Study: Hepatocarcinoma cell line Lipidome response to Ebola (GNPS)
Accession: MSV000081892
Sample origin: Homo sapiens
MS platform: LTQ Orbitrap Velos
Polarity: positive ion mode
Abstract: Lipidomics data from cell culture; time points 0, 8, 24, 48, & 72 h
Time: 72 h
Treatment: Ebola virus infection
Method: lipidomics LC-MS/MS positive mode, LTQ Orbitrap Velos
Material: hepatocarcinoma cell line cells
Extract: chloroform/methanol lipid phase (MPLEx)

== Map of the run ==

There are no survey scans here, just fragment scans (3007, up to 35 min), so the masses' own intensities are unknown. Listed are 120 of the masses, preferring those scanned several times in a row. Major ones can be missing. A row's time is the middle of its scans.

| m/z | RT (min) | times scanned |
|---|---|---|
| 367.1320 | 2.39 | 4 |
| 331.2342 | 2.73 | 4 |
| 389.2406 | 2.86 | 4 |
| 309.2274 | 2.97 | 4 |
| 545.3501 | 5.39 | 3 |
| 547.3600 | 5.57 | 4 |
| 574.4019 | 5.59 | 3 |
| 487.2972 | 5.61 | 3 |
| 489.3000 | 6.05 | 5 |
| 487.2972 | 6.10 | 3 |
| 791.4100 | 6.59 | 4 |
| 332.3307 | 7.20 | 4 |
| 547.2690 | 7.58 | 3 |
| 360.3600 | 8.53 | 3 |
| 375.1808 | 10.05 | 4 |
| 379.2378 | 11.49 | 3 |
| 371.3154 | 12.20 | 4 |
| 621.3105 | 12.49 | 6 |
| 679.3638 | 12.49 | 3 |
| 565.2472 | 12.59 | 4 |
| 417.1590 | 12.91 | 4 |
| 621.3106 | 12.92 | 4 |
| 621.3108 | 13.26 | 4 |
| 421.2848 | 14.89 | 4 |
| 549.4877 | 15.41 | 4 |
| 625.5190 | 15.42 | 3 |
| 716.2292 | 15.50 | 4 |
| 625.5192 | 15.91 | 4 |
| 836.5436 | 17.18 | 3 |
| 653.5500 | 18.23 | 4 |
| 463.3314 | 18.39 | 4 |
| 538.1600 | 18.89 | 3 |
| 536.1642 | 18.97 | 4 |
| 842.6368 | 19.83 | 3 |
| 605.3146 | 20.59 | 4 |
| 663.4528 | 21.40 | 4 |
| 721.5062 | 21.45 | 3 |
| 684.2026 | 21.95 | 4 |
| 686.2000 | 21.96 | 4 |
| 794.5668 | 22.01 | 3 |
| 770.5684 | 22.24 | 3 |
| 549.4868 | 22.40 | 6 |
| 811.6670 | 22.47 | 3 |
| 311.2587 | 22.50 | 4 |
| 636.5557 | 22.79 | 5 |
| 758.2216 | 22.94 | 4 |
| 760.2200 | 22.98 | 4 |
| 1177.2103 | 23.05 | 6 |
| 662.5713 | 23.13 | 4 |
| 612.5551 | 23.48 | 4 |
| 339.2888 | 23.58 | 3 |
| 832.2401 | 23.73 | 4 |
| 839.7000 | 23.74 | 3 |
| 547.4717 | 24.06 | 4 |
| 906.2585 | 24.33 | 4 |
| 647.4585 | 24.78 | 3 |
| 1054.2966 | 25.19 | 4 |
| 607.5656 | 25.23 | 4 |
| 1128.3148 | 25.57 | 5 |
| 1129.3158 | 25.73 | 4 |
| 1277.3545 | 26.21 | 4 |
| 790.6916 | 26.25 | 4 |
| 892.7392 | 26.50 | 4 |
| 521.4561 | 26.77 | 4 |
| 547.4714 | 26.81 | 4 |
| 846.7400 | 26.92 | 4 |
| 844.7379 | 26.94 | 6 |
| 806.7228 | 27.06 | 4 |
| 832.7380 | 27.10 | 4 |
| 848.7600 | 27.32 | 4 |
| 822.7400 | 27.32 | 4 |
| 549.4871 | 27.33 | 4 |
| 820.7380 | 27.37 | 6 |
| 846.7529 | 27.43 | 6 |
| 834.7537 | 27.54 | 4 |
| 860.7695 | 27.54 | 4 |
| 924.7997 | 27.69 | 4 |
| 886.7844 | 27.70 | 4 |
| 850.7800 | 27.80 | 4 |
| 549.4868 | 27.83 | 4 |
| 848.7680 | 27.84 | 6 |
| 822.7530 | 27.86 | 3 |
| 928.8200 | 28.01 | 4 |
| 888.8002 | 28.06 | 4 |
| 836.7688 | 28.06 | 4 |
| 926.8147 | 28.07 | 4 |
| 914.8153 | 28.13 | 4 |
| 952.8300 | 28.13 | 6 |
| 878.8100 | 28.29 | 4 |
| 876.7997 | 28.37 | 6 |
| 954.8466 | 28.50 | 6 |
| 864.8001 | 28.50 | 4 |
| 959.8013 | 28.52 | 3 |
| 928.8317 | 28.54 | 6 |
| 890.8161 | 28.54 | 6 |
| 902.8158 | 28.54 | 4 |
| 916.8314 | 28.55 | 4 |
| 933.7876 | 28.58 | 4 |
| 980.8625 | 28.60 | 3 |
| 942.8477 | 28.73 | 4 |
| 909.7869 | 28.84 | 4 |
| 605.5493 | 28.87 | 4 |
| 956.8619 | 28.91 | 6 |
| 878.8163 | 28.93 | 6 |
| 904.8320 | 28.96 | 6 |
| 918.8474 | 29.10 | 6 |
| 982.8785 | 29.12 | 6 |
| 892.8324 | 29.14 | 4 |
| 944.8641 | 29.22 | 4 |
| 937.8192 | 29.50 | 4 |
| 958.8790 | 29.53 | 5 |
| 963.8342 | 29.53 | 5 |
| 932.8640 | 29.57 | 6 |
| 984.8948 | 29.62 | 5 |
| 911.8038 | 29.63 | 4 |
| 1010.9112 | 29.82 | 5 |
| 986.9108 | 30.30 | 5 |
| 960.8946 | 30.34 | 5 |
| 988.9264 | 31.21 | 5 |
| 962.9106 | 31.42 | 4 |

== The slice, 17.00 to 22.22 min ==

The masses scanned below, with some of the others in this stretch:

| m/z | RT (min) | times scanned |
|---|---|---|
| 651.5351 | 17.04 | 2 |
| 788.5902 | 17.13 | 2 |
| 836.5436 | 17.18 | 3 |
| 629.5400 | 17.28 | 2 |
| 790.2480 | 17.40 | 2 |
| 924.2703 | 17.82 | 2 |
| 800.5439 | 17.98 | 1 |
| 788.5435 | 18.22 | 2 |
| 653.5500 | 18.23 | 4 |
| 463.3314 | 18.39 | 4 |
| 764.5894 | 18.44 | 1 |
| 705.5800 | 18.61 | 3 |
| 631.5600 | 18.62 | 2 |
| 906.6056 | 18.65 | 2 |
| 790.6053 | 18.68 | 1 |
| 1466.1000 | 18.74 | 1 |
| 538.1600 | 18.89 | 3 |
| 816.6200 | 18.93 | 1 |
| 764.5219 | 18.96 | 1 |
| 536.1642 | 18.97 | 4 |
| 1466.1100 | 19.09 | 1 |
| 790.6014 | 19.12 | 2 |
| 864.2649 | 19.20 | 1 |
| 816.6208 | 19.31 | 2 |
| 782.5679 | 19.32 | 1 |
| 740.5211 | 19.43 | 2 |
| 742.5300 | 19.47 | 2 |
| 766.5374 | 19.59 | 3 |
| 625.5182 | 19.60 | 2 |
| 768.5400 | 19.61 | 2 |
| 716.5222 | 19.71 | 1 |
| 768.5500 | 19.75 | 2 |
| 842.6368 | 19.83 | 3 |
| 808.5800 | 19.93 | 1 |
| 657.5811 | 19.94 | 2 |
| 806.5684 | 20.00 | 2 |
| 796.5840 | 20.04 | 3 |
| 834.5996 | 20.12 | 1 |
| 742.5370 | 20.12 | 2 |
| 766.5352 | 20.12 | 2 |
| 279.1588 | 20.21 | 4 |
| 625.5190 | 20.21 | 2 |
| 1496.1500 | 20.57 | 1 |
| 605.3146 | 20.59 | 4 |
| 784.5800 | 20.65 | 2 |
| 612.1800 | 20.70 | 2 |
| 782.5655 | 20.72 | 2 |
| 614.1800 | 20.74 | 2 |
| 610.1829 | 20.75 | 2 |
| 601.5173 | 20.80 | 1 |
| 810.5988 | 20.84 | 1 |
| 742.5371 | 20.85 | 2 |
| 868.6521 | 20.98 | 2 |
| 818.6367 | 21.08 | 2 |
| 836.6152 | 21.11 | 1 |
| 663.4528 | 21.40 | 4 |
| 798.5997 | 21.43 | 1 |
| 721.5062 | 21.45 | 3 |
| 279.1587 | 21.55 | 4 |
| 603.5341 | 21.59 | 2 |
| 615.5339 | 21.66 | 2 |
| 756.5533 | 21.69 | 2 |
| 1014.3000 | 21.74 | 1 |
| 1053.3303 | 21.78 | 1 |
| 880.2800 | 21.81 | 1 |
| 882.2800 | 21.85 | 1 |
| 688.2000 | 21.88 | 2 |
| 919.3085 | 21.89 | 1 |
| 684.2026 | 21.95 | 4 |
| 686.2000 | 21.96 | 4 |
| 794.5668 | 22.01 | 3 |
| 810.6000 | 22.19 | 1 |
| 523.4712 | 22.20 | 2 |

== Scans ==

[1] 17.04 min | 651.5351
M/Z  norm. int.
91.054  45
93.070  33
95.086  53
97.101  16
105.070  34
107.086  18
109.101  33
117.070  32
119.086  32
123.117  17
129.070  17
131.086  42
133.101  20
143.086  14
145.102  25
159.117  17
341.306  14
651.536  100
Composition C43H71O4+; not identified further.
Fragment ions: 91.054 C7H7+; 93.070 C7H9+; 95.086 C7H11+; 97.101 C7H13+; 105.070 C8H9+; 107.086 C8H11+; 109.101 C8H13+; 117.070 C9H9+; 119.086 C9H11+; 123.117 C9H15+; 129.070 C10H9+; 131.086 C10H11+; 133.101 C10H13+; 143.086 C11H11+; 145.102 C11H13+; 159.117 C12H15+; 341.306 C21H41O3+; 651.536 precursor

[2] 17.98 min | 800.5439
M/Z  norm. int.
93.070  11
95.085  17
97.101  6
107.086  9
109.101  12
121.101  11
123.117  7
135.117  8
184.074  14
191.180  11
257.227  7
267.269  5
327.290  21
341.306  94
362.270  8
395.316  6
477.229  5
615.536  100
Level 3: PS 37:3 | C43H78NO10P | [M+H]+.
Fragment ions: 93.070 C7H9+; 95.085 C7H11+; 97.101 C7H13+; 107.086 C8H11+; 109.101 C8H13+; 121.101 C9H13+; 123.117 C9H15+; 135.117 C10H15+; 191.180 C14H23+; 257.227 C19H29+; 267.269 C18H35O+; 327.290 C20H39O3+; 341.306 C21H41O3+; 362.270 C22H36NO3+; 395.316 C24H43O4+; 615.536 C40H71O4+ loss of C3H8NO6P

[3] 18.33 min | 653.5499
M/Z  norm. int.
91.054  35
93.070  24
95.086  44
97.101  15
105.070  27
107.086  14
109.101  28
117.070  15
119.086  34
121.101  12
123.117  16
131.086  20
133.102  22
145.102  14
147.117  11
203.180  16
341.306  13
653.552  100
Composition C43H73O4+; not identified further.
Fragment ions: 91.054 C7H7+; 93.070 C7H9+; 95.086 C7H11+; 97.101 C7H13+; 105.070 C8H9+; 107.086 C8H11+; 109.101 C8H13+; 117.070 C9H9+; 119.086 C9H11+; 121.101 C9H13+; 123.117 C9H15+; 131.086 C10H11+; 133.102 C10H13+; 145.102 C11H13+; 147.117 C11H15+; 203.180 C15H23+; 341.306 C21H41O3+; 653.552 precursor

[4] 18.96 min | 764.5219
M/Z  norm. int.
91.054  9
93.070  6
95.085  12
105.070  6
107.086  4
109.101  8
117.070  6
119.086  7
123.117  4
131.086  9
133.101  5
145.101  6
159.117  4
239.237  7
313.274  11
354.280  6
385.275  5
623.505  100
[M+H]+ of PE 38:6, C43H74NO8P (rule-based lipid annotation).
Fragment ions: 91.054 C7H7+; 93.070 C7H9+; 95.085 C7H11+; 105.070 C8H9+; 109.101 C8H13+; 117.070 C9H9+; 119.086 C9H11+; 123.117 C9H15+; 131.086 C10H11+; 133.101 C10H13+; 145.101 C11H13+; 159.117 C12H15+; 239.237 C16H31O+; 313.274 C19H37O3+; 354.280 C24H36NO+; 385.275 C25H37O3+; 623.505 C41H67O4+ loss of C2H8NO4P

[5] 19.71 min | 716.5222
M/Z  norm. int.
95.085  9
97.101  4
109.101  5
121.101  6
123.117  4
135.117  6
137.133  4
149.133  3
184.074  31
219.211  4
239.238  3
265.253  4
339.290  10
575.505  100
Composition C39H75NO8P+; not identified further.
Fragment ions: 95.085 C7H11+; 109.101 C8H13+; 121.101 C9H13+; 135.117 C10H15+; 184.074 C5H15NO4P+; 219.211 C16H27+; 265.253 C18H33O+; 339.290 C21H39O3+; 575.505 C37H67O4+ loss of C2H8NO4P

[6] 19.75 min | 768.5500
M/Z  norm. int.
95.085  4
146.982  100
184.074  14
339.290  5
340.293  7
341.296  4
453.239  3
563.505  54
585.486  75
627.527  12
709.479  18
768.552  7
Ion formula probably C41H80NNaO8P+.
Fragment ions: 146.982 C2H5NaO4P+; 339.290 C21H39O3+; 563.505 C36H67O4+; 585.486 C36H66NaO4+ loss of C5H14NO4P; 709.479 C38H71NaO8P+ loss of C3H9N; 768.552 precursor

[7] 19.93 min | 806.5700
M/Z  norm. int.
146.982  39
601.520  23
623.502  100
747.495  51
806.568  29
Likely the lipid PC 36:3 (C44H82NO8P, [M+Na]+).
Fragment ions: 146.982 C2H5NaO4P+; 601.520 C39H69O4+; 747.495 C41H73NaO8P+ loss of C3H9N; 806.568 precursor

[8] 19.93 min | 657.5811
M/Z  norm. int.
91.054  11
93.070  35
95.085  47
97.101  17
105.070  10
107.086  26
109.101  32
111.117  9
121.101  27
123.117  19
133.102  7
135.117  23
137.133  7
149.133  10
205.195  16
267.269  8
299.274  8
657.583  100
Ion C43H77O4+, likely [M+H-H2O]+ of C43H78O5; structure open.
Fragment ions: 91.054 C7H7+; 93.070 C7H9+; 95.085 C7H11+; 97.101 C7H13+; 105.070 C8H9+; 107.086 C8H11+; 109.101 C8H13+; 111.117 C8H15+; 121.101 C9H13+; 123.117 C9H15+; 133.102 C10H13+; 135.117 C10H15+; 137.133 C10H17+; 149.133 C11H17+; 205.195 C15H25+; 267.269 C18H35O+; 299.274 C22H35+; 657.583 precursor

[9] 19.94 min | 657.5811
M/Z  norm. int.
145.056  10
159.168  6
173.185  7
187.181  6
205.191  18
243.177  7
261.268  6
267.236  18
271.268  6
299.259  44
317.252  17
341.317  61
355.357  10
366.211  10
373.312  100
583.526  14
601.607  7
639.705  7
Ion formula probably C43H77O4+.

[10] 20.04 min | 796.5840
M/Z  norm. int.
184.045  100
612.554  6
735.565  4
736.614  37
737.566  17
Ion formula probably C45H83NO8P+.

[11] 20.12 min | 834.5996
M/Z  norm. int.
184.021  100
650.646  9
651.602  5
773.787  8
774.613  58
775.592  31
Ion formula probably C48H85NO8P+. A better scan would help confirm this.

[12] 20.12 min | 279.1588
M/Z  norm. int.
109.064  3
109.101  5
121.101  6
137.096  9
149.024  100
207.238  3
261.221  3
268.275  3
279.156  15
Tentatively Dibutyl phthalate, CCCCOC(=O)c1ccccc1C(=O)OCCCC or a related isomer (C16H22O4, [M+H]+).
Fragment ions: 109.101 C8H13+ loss of C8H10O4; 121.101 C9H13+ loss of C7H10O4; 137.096 C9H13O+ loss of C7H10O3; 149.024 C8H5O3+ loss of C8H18O; 279.156 precursor

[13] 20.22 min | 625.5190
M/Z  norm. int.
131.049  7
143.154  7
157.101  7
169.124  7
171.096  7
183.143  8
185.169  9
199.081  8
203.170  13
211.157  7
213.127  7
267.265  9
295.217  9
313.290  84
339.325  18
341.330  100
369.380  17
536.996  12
Composition C41H69O4+; not identified further. A better scan would help confirm this.

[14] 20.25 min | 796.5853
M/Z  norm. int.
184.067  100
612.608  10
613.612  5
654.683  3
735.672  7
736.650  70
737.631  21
Ion formula probably C45H83NO8P+. Much of the strong signal is not assigned to this ion.

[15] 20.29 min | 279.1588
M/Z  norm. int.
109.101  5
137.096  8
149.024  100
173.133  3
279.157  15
Ion C16H23O4+, likely [M+H]+ of C16H22O4; structure open. A better scan would help confirm this.
Fragment ions: 109.101 C8H13+ loss of C8H10O4; 137.096 C9H13O+ loss of C7H10O3; 149.024 C8H5O3+ loss of C8H18O; 279.157 precursor

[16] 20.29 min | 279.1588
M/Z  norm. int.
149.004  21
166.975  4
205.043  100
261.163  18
Ion formula probably C16H23O4+. A better scan would help confirm this. Much of the strong signal is not assigned to this ion.

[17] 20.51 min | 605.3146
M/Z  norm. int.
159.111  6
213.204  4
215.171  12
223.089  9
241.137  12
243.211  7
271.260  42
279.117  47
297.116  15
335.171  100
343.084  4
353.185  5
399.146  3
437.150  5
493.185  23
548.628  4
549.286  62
Likely Bis (2,4-di-tert-butylphenyl) pentaerythritol diphosphite, CC(C)(C)c1ccc(OP2OCC3(CO2)COP(Oc2ccc(C(C)(C)C)cc2C(C)(C)C)OC3)c(C(C)(C)C)c1 (C33H50O6P2, [M+H]+). A better scan would help confirm this.
Candidates for C33H50O6P2 [M+H]+, with the chance of each: 0.73 Bis (2,4-di-tert-butylphenyl) pentaerythritol diphosphite, CC(C)(C)c1ccc(OP2OCC3(CO2)COP(Oc2ccc(C(C)(C)C)cc2C(C)(C)C)OC3)c(C(C)(C)C)c1; 0.27 not listed
Fragment ions: 243.211 C18H27+; 279.117 C22H15+

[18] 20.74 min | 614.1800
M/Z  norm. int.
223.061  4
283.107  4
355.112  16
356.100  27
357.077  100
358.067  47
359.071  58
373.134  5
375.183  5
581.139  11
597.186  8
Ranked ion formulas (unconfirmed): C29H32N3O10S+, score 0.12.

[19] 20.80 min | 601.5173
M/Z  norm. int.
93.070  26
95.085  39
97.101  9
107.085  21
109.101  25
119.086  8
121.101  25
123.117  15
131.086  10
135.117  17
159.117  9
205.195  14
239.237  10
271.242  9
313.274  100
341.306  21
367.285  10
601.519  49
Ion formula probably C39H69O4+.
Fragment ions: 93.070 C7H9+; 95.085 C7H11+; 97.101 C7H13+; 107.085 C8H11+; 109.101 C8H13+; 119.086 C9H11+; 121.101 C9H13+; 123.117 C9H15+; 131.086 C10H11+; 135.117 C10H15+; 159.117 C12H15+; 205.195 C15H25+; 239.237 C16H31O+; 271.242 C20H31+; 313.274 C19H37O3+; 341.306 C21H41O3+; 367.285 C22H39O4+; 601.519 precursor

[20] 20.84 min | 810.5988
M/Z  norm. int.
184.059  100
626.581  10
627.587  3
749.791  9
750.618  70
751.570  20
Ion formula probably C46H85NO8P+. A better scan would help confirm this.

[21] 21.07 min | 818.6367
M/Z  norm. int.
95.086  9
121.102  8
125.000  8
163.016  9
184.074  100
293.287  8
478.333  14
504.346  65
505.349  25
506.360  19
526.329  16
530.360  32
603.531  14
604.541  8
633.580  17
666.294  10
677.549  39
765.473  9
Small ions: 121.102 C9H13+, 95.086 C7H11+.

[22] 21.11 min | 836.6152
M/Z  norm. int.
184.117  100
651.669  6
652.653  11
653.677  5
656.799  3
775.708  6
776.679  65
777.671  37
Ion formula probably C48H87NO8P+. Much of the strong signal is not assigned to this ion.

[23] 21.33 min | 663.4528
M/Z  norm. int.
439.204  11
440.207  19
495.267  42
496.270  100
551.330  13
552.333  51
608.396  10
[M+H]+ of C42H63O4P; best candidate, uncertain: Tris(2,4-di-tert-butylphenyl)phosphate, CC(C)(C)c1ccc(OP(=O)(Oc2ccc(C(C)(C)C)cc2C(C)(C)C)Oc2ccc(C(C)(C)C)cc2C(C)(C)C)c(C(C)(C)C)c1.

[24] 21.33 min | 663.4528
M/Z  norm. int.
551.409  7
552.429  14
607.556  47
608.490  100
Composition C42H64O4P+; not identified further. A better scan would help confirm this. Much of the strong signal is not assigned to this ion.

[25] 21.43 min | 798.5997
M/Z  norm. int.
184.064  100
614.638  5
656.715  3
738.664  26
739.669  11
Ion formula probably C45H85NO8P+. A better scan would help confirm this.

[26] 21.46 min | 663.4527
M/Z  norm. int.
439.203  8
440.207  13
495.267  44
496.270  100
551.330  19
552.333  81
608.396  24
Likely Tris(2,4-di-tert-butylphenyl)phosphate, CC(C)(C)c1ccc(OP(=O)(Oc2ccc(C(C)(C)C)cc2C(C)(C)C)Oc2ccc(C(C)(C)C)cc2C(C)(C)C)c(C(C)(C)C)c1 (C42H63O4P, [M+H]+).

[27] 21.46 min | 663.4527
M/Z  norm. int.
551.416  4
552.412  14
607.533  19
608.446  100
Ion formula probably C37H59N8OS+.
Fragment ions: 608.446 C35H58N7S+ loss of C2HNO

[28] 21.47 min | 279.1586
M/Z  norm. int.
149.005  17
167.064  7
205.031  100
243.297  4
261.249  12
Composition C16H23O4+; not identified further. A better scan would help confirm this. Much of the strong signal is not assigned to this ion.

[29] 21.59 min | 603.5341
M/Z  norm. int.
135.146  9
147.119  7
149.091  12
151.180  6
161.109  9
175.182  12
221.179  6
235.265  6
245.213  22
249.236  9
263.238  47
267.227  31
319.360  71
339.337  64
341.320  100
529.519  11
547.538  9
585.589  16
Ion formula probably C39H71O4+.

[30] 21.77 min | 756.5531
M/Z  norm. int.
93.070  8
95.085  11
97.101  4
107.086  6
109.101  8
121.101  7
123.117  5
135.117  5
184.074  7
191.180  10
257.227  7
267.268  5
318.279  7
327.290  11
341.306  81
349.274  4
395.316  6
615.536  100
Composition C42H79NO8P+; not identified further. Class: Glycerophospholipids.
Fragment ions: 93.070 C7H9+; 95.085 C7H11+; 107.086 C8H11+; 109.101 C8H13+; 121.101 C9H13+; 123.117 C9H15+; 135.117 C10H15+; 184.074 C5H15NO4P+; 191.180 C14H23+; 257.227 C19H29+; 267.268 C18H35O+; 318.279 C21H36NO+; 327.290 C20H39O3+; 341.306 C21H41O3+; 395.316 C24H43O4+; 615.536 C40H71O4+ loss of C2H8NO4P

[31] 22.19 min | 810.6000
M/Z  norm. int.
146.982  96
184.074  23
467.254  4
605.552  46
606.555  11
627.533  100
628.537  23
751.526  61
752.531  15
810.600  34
Composition C44H86NNaO8P+; not identified further. Class: Glycerophospholipids.
Fragment ions: 146.982 C2H5NaO4P+; 467.254 C23H41NaO6P+; 605.552 C39H73O4+; 751.526 C41H77NaO8P+ loss of C3H9N; 810.600 precursor

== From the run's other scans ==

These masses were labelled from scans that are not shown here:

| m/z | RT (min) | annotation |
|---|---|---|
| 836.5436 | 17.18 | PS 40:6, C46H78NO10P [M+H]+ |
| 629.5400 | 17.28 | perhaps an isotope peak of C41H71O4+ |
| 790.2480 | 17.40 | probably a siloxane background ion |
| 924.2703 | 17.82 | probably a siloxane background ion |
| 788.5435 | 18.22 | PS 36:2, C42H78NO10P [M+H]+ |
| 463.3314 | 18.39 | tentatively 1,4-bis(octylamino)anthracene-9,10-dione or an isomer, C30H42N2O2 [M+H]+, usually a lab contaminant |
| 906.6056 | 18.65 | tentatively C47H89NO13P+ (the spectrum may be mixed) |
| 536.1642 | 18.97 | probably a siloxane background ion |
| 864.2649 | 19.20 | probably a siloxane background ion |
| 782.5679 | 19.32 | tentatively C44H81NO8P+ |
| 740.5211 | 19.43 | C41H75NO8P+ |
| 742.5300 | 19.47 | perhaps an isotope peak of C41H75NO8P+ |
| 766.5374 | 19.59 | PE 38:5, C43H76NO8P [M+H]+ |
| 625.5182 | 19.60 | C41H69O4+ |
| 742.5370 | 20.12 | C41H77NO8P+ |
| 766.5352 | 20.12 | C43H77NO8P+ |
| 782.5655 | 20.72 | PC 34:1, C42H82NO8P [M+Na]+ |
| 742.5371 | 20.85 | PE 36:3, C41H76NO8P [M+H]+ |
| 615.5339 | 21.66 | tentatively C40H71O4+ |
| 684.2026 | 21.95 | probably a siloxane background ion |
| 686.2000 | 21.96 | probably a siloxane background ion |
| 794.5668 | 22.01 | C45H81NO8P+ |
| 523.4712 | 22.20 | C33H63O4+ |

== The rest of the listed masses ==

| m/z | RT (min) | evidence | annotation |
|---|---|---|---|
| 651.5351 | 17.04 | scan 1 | C43H71O4+ |
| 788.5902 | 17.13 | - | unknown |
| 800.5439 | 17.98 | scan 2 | PS 37:3, C43H78NO10P [M+H]+ |
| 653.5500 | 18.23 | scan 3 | C43H73O4+ |
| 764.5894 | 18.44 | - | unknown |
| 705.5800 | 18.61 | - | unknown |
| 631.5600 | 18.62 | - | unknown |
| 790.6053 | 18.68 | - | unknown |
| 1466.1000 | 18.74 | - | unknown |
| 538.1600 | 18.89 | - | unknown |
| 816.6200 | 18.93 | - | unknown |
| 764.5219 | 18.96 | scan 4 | PE 38:6, C43H74NO8P [M+H]+ |
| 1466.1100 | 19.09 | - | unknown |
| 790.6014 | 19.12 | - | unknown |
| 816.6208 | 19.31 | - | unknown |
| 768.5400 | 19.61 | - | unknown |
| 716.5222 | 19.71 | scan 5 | C39H75NO8P+ |
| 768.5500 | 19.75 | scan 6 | tentatively C41H80NNaO8P+ |
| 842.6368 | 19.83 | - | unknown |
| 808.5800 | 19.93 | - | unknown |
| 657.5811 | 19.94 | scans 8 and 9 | probably C43H78O5 [M+H-H2O]+ |
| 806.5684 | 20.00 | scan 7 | likely PC 36:3, C44H82NO8P [M+Na]+ |
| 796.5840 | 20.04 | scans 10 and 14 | tentatively C45H83NO8P+ |
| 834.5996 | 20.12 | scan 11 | tentatively C48H85NO8P+ |
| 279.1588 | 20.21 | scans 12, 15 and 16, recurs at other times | tentatively Dibutyl phthalate or an isomer, C16H22O4 [M+H]+, usually a lab contaminant (perhaps background, or a peak's tail) |
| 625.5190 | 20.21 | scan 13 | probably C41H69O4+ |
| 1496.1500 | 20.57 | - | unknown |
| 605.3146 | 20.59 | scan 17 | likely Bis (2,4-di-tert-butylphenyl) pentaerythritol diphosphite, C33H50O6P2 [M+H]+, usually a lab contaminant |
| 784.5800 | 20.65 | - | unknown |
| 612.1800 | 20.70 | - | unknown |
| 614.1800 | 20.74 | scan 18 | unknown |
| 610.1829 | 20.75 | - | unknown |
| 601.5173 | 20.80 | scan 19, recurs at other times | tentatively C39H69O4+ (perhaps background, or a peak's tail) |
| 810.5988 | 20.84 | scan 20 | tentatively C46H85NO8P+ |
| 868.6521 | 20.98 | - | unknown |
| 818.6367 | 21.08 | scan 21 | unknown |
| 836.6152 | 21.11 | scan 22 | tentatively C48H87NO8P+ (the spectrum may be mixed) |
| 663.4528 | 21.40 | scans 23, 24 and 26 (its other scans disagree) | likely Tris(2,4-di-tert-butylphenyl)phosphate, C42H63O4P [M+H]+, usually a lab contaminant |
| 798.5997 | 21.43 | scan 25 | tentatively C45H85NO8P+ |
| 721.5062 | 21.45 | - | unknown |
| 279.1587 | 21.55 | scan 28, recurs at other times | probably C16H23O4+ (the spectrum may be mixed) (perhaps background, or a peak's tail) |
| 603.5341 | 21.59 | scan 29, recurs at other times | tentatively C39H71O4+ (perhaps background, or a peak's tail) |
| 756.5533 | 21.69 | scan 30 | C42H79NO8P+ |
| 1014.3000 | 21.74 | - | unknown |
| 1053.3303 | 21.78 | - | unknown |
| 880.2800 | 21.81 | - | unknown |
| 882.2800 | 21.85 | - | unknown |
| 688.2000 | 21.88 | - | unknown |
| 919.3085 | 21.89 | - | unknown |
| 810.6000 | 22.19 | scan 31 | C44H86NNaO8P+ |